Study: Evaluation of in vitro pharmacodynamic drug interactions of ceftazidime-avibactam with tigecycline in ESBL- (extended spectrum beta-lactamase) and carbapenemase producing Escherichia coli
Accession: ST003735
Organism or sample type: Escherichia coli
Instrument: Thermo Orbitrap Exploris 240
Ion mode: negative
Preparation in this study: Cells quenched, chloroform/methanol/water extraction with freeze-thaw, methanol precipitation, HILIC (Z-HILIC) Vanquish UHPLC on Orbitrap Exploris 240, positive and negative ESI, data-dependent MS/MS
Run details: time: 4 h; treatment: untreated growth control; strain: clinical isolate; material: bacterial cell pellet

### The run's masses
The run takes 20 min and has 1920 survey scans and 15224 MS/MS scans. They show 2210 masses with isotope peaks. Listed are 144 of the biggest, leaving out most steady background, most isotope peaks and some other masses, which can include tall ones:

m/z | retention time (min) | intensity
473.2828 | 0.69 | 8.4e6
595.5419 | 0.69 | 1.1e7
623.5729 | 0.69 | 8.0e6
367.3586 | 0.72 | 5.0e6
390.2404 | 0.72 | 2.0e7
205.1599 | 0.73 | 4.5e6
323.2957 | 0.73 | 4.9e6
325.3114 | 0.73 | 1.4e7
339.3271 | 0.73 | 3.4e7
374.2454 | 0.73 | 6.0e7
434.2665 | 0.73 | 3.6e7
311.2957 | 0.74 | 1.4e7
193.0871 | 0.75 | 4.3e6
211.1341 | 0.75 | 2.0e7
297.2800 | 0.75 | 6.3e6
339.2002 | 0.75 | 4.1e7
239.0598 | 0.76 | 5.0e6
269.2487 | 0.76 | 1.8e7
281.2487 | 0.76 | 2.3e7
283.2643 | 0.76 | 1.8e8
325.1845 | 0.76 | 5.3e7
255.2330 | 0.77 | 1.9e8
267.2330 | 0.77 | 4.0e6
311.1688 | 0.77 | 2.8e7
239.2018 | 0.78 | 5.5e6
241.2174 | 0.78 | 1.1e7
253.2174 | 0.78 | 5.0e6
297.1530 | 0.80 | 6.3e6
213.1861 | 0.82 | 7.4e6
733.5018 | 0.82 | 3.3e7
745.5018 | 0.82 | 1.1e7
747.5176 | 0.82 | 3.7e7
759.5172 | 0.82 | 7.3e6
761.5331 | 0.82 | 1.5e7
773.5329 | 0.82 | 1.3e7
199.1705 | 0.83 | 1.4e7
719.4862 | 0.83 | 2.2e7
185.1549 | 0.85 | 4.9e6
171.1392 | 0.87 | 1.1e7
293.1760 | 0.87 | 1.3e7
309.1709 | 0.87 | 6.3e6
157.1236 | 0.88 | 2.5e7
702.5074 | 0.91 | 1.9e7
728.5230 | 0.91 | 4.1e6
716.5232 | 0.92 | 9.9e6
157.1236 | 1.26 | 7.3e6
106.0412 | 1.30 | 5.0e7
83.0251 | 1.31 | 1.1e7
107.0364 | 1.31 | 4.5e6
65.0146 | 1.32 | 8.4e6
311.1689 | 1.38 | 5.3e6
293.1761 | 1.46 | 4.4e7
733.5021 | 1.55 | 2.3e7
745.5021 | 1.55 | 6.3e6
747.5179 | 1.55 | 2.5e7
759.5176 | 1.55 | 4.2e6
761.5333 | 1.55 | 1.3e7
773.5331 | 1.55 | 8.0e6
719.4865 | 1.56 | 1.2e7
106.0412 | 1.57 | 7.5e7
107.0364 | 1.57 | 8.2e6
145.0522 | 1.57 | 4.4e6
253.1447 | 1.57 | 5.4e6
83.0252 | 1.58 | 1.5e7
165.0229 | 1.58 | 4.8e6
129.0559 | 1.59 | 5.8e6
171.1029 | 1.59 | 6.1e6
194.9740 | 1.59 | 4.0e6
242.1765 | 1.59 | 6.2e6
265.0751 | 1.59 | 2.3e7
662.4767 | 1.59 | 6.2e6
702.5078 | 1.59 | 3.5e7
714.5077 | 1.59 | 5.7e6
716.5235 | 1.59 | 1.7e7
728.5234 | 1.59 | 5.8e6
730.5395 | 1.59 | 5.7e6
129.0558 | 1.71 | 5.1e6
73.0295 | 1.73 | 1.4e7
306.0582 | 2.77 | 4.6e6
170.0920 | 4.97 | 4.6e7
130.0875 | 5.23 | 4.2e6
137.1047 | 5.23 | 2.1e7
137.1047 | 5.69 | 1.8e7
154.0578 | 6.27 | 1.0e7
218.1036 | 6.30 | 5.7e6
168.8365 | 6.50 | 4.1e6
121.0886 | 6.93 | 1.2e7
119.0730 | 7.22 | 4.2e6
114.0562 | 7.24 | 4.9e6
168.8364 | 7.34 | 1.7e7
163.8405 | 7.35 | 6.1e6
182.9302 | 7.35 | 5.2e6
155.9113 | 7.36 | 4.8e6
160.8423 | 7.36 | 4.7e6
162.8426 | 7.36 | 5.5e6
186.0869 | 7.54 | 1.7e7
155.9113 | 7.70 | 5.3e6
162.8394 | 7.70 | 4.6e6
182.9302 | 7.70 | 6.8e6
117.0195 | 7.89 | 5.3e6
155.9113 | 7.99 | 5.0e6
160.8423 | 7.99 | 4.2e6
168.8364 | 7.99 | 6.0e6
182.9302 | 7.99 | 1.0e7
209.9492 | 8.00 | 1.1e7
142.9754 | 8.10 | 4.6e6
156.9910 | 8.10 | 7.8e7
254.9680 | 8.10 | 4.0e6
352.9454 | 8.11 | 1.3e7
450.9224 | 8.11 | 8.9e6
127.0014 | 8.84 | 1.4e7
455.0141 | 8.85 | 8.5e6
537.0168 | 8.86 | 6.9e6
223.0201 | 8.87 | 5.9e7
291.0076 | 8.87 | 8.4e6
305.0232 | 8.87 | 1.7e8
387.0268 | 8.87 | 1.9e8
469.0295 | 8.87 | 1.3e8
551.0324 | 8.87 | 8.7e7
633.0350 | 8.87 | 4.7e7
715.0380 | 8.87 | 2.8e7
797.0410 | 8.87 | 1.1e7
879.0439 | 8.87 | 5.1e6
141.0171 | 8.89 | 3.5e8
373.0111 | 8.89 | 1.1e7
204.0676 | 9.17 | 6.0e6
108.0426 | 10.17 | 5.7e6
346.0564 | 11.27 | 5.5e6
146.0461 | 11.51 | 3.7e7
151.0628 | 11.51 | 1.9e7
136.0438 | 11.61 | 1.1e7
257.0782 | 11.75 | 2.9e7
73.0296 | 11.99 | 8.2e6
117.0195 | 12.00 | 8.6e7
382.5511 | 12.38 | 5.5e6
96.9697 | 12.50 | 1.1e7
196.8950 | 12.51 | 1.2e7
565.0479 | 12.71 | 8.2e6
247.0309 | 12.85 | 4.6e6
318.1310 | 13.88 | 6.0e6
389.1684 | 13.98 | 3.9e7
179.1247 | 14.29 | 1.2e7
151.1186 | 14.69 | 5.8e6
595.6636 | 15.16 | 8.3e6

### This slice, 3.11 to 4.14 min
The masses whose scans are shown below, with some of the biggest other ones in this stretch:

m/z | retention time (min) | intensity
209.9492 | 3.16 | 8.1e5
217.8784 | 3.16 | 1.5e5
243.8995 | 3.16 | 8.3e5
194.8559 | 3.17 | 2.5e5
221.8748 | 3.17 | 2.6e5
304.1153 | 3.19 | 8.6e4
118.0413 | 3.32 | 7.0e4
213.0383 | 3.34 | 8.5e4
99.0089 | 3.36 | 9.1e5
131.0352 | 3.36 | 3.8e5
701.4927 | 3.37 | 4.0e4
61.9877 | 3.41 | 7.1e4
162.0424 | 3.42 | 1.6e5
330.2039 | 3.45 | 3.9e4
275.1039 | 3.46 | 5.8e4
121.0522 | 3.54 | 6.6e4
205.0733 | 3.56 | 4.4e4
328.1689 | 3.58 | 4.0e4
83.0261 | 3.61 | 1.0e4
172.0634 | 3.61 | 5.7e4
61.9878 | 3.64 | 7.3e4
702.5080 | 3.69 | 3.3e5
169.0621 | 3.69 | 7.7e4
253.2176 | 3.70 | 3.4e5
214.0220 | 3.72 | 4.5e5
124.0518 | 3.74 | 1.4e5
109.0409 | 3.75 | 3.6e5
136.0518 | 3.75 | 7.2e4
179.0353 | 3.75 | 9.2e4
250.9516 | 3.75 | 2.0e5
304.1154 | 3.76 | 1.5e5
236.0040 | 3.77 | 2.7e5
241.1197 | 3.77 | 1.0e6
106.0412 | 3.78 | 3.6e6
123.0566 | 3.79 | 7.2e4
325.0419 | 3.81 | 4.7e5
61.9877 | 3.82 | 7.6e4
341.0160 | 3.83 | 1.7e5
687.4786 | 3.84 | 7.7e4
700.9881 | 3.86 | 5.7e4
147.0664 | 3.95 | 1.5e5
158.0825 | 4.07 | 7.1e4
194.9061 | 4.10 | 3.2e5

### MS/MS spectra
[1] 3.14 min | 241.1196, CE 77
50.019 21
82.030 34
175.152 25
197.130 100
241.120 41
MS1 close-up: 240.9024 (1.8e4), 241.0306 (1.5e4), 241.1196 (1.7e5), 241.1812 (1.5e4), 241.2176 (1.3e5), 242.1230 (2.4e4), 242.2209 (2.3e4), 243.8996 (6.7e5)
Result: Likely formula C11H18N2O4 ([M-H]-, ion C11H17N2O4-). The spectrum may be mixed.
Chance of each structure for C11H18N2O4 [M-H]-: Pyroglutamylleucine, CC(C)CC(NC(=O)C1CCC(=O)N1)C(=O)O: 42% | PyroglutamylIsoleucine, CCC(C)C(NC(=O)C1CCC(=O)N1)C(=O)O: 4% | CC=C(NC(=O)C(NC=O)C(C)CC)C(=O)O (in silico): 3% | other: 51%
Annotated peaks: m/z 82.030 C4H4NO- | m/z 197.130 C10H17N2O2- | m/z 241.120 precursor

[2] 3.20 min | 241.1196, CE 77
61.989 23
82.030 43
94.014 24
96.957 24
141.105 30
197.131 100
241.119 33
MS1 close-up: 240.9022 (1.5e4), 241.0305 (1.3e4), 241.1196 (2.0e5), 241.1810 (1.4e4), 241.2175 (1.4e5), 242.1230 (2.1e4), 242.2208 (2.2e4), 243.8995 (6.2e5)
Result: Composition C11H17N2O4-; not identified further. Likely class: Carboxylic acids and derivatives.
Annotated peaks: m/z 82.030 C4H4NO- | m/z 94.014 CH4NO4- | m/z 197.131 C10H17N2O2- | m/z 241.119 precursor

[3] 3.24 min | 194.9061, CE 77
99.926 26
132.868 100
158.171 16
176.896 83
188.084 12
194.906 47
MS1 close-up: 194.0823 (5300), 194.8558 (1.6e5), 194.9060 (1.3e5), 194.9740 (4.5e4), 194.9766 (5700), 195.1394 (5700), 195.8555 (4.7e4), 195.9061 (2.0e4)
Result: Reads as inorganic or metal-containing ion. This scan alone may not settle the call. The spectrum may be mixed.

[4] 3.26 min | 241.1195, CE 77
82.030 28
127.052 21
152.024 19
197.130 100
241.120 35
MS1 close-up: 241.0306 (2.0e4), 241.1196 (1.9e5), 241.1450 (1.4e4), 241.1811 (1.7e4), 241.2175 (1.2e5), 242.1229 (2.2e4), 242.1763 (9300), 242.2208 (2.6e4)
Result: Tentatively Pyroglutamylleucine, CC(C)CC(NC(=O)C1CCC(=O)N1)C(=O)O or a related isomer (C11H18N2O4, [M-H]-). Likely class: Carboxylic acids and derivatives.
Annotated peaks: m/z 82.030 C4H4NO- | m/z 127.052 C5H7N2O2- | m/z 152.024 C6H4N2O3-• | m/z 197.130 C10H17N2O2- | m/z 241.120 precursor

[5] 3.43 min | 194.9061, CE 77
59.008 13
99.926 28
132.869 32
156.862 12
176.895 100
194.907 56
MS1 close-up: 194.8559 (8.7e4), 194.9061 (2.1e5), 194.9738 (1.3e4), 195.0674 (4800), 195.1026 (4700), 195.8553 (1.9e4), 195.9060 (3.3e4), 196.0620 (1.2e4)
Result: Reads as inorganic or metal-containing ion. This scan alone may not settle the call.

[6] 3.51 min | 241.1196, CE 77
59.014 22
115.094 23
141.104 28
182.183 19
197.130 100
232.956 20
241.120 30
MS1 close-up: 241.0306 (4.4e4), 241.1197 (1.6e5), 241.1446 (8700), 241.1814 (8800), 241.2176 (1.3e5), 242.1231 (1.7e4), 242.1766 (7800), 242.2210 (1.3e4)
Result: Likely formula C11H18N2O4 ([M-H]-, ion C11H17N2O4-).
Chance of each structure for C11H18N2O4 [M-H]-: Pyroglutamylleucine, CC(C)CC(NC(=O)C1CCC(=O)N1)C(=O)O: 18% | PyroglutamylIsoleucine, CCC(C)C(NC(=O)C1CCC(=O)N1)C(=O)O: 10% | other: 72%
Annotated peaks: m/z 59.014 C2H3O2- | m/z 141.104 C7H13N2O- | m/z 197.130 C10H17N2O2- | m/z 241.120 precursor

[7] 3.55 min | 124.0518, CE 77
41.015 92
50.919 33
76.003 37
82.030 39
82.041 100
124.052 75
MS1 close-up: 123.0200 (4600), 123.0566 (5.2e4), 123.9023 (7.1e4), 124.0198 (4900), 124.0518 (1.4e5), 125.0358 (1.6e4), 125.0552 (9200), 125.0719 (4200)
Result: Likely formula C5H7N3O ([M-H]-, ion C5H6N3O-).
Chance of each structure for C5H7N3O [M-H]-: 2-amino-4-hydroxy-6-methylpyrimidine, Cc1cc(O)nc(N)n1: 26% | 1-(5-amino-4H-pyrazol-3-yl)ethanone, CC(=O)C1=NN=C(N)C1: 7% | other: 67%
Annotated peaks: m/z 82.030 C4H4NO- | m/z 82.041 C3H4N3- | m/z 124.052 precursor

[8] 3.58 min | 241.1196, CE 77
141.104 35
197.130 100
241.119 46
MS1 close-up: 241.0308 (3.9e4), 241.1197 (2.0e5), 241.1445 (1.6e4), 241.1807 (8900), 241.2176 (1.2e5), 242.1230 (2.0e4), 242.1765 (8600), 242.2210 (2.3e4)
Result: Likely formula C11H18N2O4 ([M-H]-, ion C11H17N2O4-).
Chance of each structure for C11H18N2O4 [M-H]-: Pyroglutamylleucine, CC(C)CC(NC(=O)C1CCC(=O)N1)C(=O)O: 7% | CC(C)CC1NC(=O)C(CCC(=O)O)NC1=O: 4% | other: 89%
Annotated peaks: m/z 141.104 C7H13N2O- | m/z 197.130 C10H17N2O2- | m/z 241.119 precursor

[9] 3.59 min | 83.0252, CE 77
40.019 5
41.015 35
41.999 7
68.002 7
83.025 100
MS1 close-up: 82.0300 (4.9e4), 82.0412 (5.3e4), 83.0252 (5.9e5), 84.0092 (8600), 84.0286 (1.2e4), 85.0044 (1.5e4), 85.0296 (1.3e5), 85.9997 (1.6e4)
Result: Likely formula C3H4N2O ([M-H]-, ion C3H3N2O-).
Chance of each structure for C3H4N2O [M-H]-: N-cyanoacetamide, CC(=O)NC#N: 25% | other: 75%
Annotated peaks: m/z 40.019 C2H2N- | m/z 41.999 CNO- | m/z 68.002 C2N2O-• | m/z 83.025 precursor

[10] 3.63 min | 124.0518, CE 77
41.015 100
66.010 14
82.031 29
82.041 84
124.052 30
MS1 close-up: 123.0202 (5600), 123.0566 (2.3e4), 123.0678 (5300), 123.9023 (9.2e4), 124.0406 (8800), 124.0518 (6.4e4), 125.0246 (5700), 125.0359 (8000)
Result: Composition C5H6N3O-; not identified further.
Annotated peaks: m/z 82.031 C4H4NO- | m/z 82.041 C3H4N3- | m/z 124.052 precursor

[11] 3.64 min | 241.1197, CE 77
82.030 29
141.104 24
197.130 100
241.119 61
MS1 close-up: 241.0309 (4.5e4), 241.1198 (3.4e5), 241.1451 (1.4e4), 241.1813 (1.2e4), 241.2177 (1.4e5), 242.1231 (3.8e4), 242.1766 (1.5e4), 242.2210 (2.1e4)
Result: Likely formula C11H18N2O4 ([M-H]-, ion C11H17N2O4-). Likely class: Carboxylic acids and derivatives.
Chance of each structure for C11H18N2O4 [M-H]-: Pyroglutamylleucine, CC(C)CC(NC(=O)C1CCC(=O)N1)C(=O)O: 41% | PyroglutamylIsoleucine, CCC(C)C(NC(=O)C1CCC(=O)N1)C(=O)O: 28% | 2-[(5-oxopyrrolidine-2-carbonyl)amino]hexanoic acid, CCCCC(NC(=O)C1CCC(=O)N1)C(=O)O: 5% | other: 26%
Annotated peaks: m/z 82.030 C4H4NO- | m/z 141.104 C7H13N2O- | m/z 197.130 C10H17N2O2- | m/z 241.119 precursor

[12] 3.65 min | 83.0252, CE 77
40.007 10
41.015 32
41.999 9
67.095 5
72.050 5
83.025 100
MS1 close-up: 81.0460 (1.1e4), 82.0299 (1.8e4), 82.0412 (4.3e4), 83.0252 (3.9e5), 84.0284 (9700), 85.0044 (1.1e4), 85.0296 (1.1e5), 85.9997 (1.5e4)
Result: Likely formula C3H4N2O ([M-H]-, ion C3H3N2O-).
Chance of each structure for C3H4N2O [M-H]-: N-cyanoacetamide, CC(=O)NC#N: 20% | other: 80%
Annotated peaks: m/z 41.999 CNO- | m/z 83.025 precursor

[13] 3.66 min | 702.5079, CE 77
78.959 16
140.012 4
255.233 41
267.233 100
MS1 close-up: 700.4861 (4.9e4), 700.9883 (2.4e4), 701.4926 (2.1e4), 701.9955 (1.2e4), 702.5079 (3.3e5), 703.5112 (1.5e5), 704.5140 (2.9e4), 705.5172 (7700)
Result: phosphatidylethanolamine; PE 16:0_17:1; C38H74NO8P; [M-H]-.
Annotated peaks: m/z 78.959 O3P- | m/z 140.012 C2H7NO4P- | m/z 255.233 C16H31O2- | m/z 267.233 C17H31O2-

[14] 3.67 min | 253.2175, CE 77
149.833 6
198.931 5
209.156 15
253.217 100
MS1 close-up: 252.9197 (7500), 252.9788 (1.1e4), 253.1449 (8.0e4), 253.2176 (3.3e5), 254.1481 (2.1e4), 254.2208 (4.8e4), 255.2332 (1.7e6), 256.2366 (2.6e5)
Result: Composition C16H29O2-; not identified further. Possibly formed in the source.
Annotated peaks: m/z 209.156 C13H21O2- | m/z 253.217 precursor

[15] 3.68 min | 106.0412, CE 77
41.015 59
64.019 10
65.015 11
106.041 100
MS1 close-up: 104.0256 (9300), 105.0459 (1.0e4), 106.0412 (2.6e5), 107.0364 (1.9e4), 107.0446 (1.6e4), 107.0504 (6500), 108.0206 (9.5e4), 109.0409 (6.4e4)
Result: Likely formula C5H5N3 ([M-H]-, ion C5H4N3-).
Chance of each structure for C5H5N3 [M-H]-: 5-ethynyl-1H-imidazol-2-amine, C#Cc1cnc(N)[nH]1: 11% | CC(CC#N)=NC#N (in silico): 4% | other: 85%
Annotated peaks: m/z 64.019 C4H2N- | m/z 65.015 C3HN2- | m/z 106.041 precursor

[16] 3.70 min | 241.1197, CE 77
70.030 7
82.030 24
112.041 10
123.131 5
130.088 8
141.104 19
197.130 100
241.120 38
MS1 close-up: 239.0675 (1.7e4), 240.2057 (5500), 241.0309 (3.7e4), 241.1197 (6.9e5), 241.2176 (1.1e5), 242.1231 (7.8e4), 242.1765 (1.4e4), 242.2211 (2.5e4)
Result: Likely formula C11H18N2O4 ([M-H]-, ion C11H17N2O4-).
Chance of each structure for C11H18N2O4 [M-H]-: Pyroglutamylleucine, CC(C)CC(NC(=O)C1CCC(=O)N1)C(=O)O: 41% | PyroglutamylIsoleucine, CCC(C)C(NC(=O)C1CCC(=O)N1)C(=O)O: 28% | 2-[(5-oxopyrrolidine-2-carbonyl)amino]hexanoic acid, CCCCC(NC(=O)C1CCC(=O)N1)C(=O)O: 5% | other: 26%
Annotated peaks: m/z 70.030 C3H4NO- | m/z 82.030 C4H4NO- | m/z 112.041 C5H6NO2- | m/z 130.088 C6H12NO2- | m/z 141.104 C7H13N2O- | m/z 197.130 C10H17N2O2- | m/z 241.120 precursor

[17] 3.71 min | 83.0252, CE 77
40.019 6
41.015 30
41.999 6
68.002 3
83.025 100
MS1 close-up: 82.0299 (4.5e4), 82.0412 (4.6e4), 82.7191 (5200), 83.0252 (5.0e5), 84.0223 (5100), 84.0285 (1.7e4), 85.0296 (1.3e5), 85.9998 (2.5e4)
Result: Likely formula C3H4N2O ([M-H]-, ion C3H3N2O-).
Chance of each structure for C3H4N2O [M-H]-: N-cyanoacetamide, CC(=O)NC#N: 25% | other: 75%
Annotated peaks: m/z 40.019 C2H2N- | m/z 41.999 CNO- | m/z 68.002 C2N2O-• | m/z 83.025 precursor

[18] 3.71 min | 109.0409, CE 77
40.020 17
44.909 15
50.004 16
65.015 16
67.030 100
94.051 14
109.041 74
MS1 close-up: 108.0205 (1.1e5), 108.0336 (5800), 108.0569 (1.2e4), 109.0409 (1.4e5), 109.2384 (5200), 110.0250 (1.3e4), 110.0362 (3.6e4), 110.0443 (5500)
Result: Composition C5H5N2O-; not identified further.
Annotated peaks: m/z 40.020 C2H2N- | m/z 50.004 C3N- | m/z 65.015 C3HN2- | m/z 67.030 C3H3N2- | m/z 109.041 precursor

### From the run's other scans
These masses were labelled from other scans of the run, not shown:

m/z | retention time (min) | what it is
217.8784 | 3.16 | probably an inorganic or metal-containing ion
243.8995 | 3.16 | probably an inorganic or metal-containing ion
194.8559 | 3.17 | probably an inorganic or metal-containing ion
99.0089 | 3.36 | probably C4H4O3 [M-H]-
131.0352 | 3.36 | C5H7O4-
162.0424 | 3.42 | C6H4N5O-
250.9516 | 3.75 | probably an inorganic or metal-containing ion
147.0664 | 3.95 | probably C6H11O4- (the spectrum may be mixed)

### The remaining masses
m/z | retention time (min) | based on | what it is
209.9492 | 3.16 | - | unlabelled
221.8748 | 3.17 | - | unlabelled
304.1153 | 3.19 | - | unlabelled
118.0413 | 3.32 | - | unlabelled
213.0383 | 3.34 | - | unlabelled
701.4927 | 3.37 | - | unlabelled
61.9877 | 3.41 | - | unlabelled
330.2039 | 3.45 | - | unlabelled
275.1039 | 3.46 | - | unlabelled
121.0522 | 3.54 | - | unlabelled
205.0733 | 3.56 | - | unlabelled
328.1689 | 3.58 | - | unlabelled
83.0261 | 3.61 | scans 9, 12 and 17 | probably C3H4N2O [M-H]-
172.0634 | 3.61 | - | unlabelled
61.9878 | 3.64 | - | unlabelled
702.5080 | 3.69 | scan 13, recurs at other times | PE 16:0_17:1, C38H74NO8P [M-H]- (perhaps background, or a peak's tail)
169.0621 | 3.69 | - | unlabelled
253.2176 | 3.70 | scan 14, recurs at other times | C16H29O2- (perhaps background, or a peak's tail)
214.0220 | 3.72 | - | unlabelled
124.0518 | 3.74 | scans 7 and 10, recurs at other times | probably C5H7N3O [M-H]- (perhaps background, or a peak's tail)
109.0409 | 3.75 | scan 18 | C5H5N2O-
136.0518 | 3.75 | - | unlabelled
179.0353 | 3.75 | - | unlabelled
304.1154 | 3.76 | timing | probably [M+NO3]- of the molecule that gives 241.1197 (tentatively Pyroglutamylleucine or an isomer)
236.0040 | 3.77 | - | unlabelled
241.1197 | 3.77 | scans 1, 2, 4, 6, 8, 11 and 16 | tentatively Pyroglutamylleucine or an isomer, C11H18N2O4 [M-H]-
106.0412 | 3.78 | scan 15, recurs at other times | probably C5H5N3 [M-H]- (perhaps background, or a peak's tail)
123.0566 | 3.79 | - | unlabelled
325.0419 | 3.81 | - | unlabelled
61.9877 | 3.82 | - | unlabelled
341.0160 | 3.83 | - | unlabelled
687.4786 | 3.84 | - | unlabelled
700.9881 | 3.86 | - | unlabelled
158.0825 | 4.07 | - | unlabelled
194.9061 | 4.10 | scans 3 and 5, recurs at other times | probably an inorganic or metal-containing ion (perhaps background, or a peak's tail)

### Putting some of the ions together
- At 3.77 min, 2 masses probably come from one molecule, tentatively Pyroglutamylleucine or an isomer (C11H18N2O4): 241.1197 [M-H]- and 304.1154 [M+NO3]-.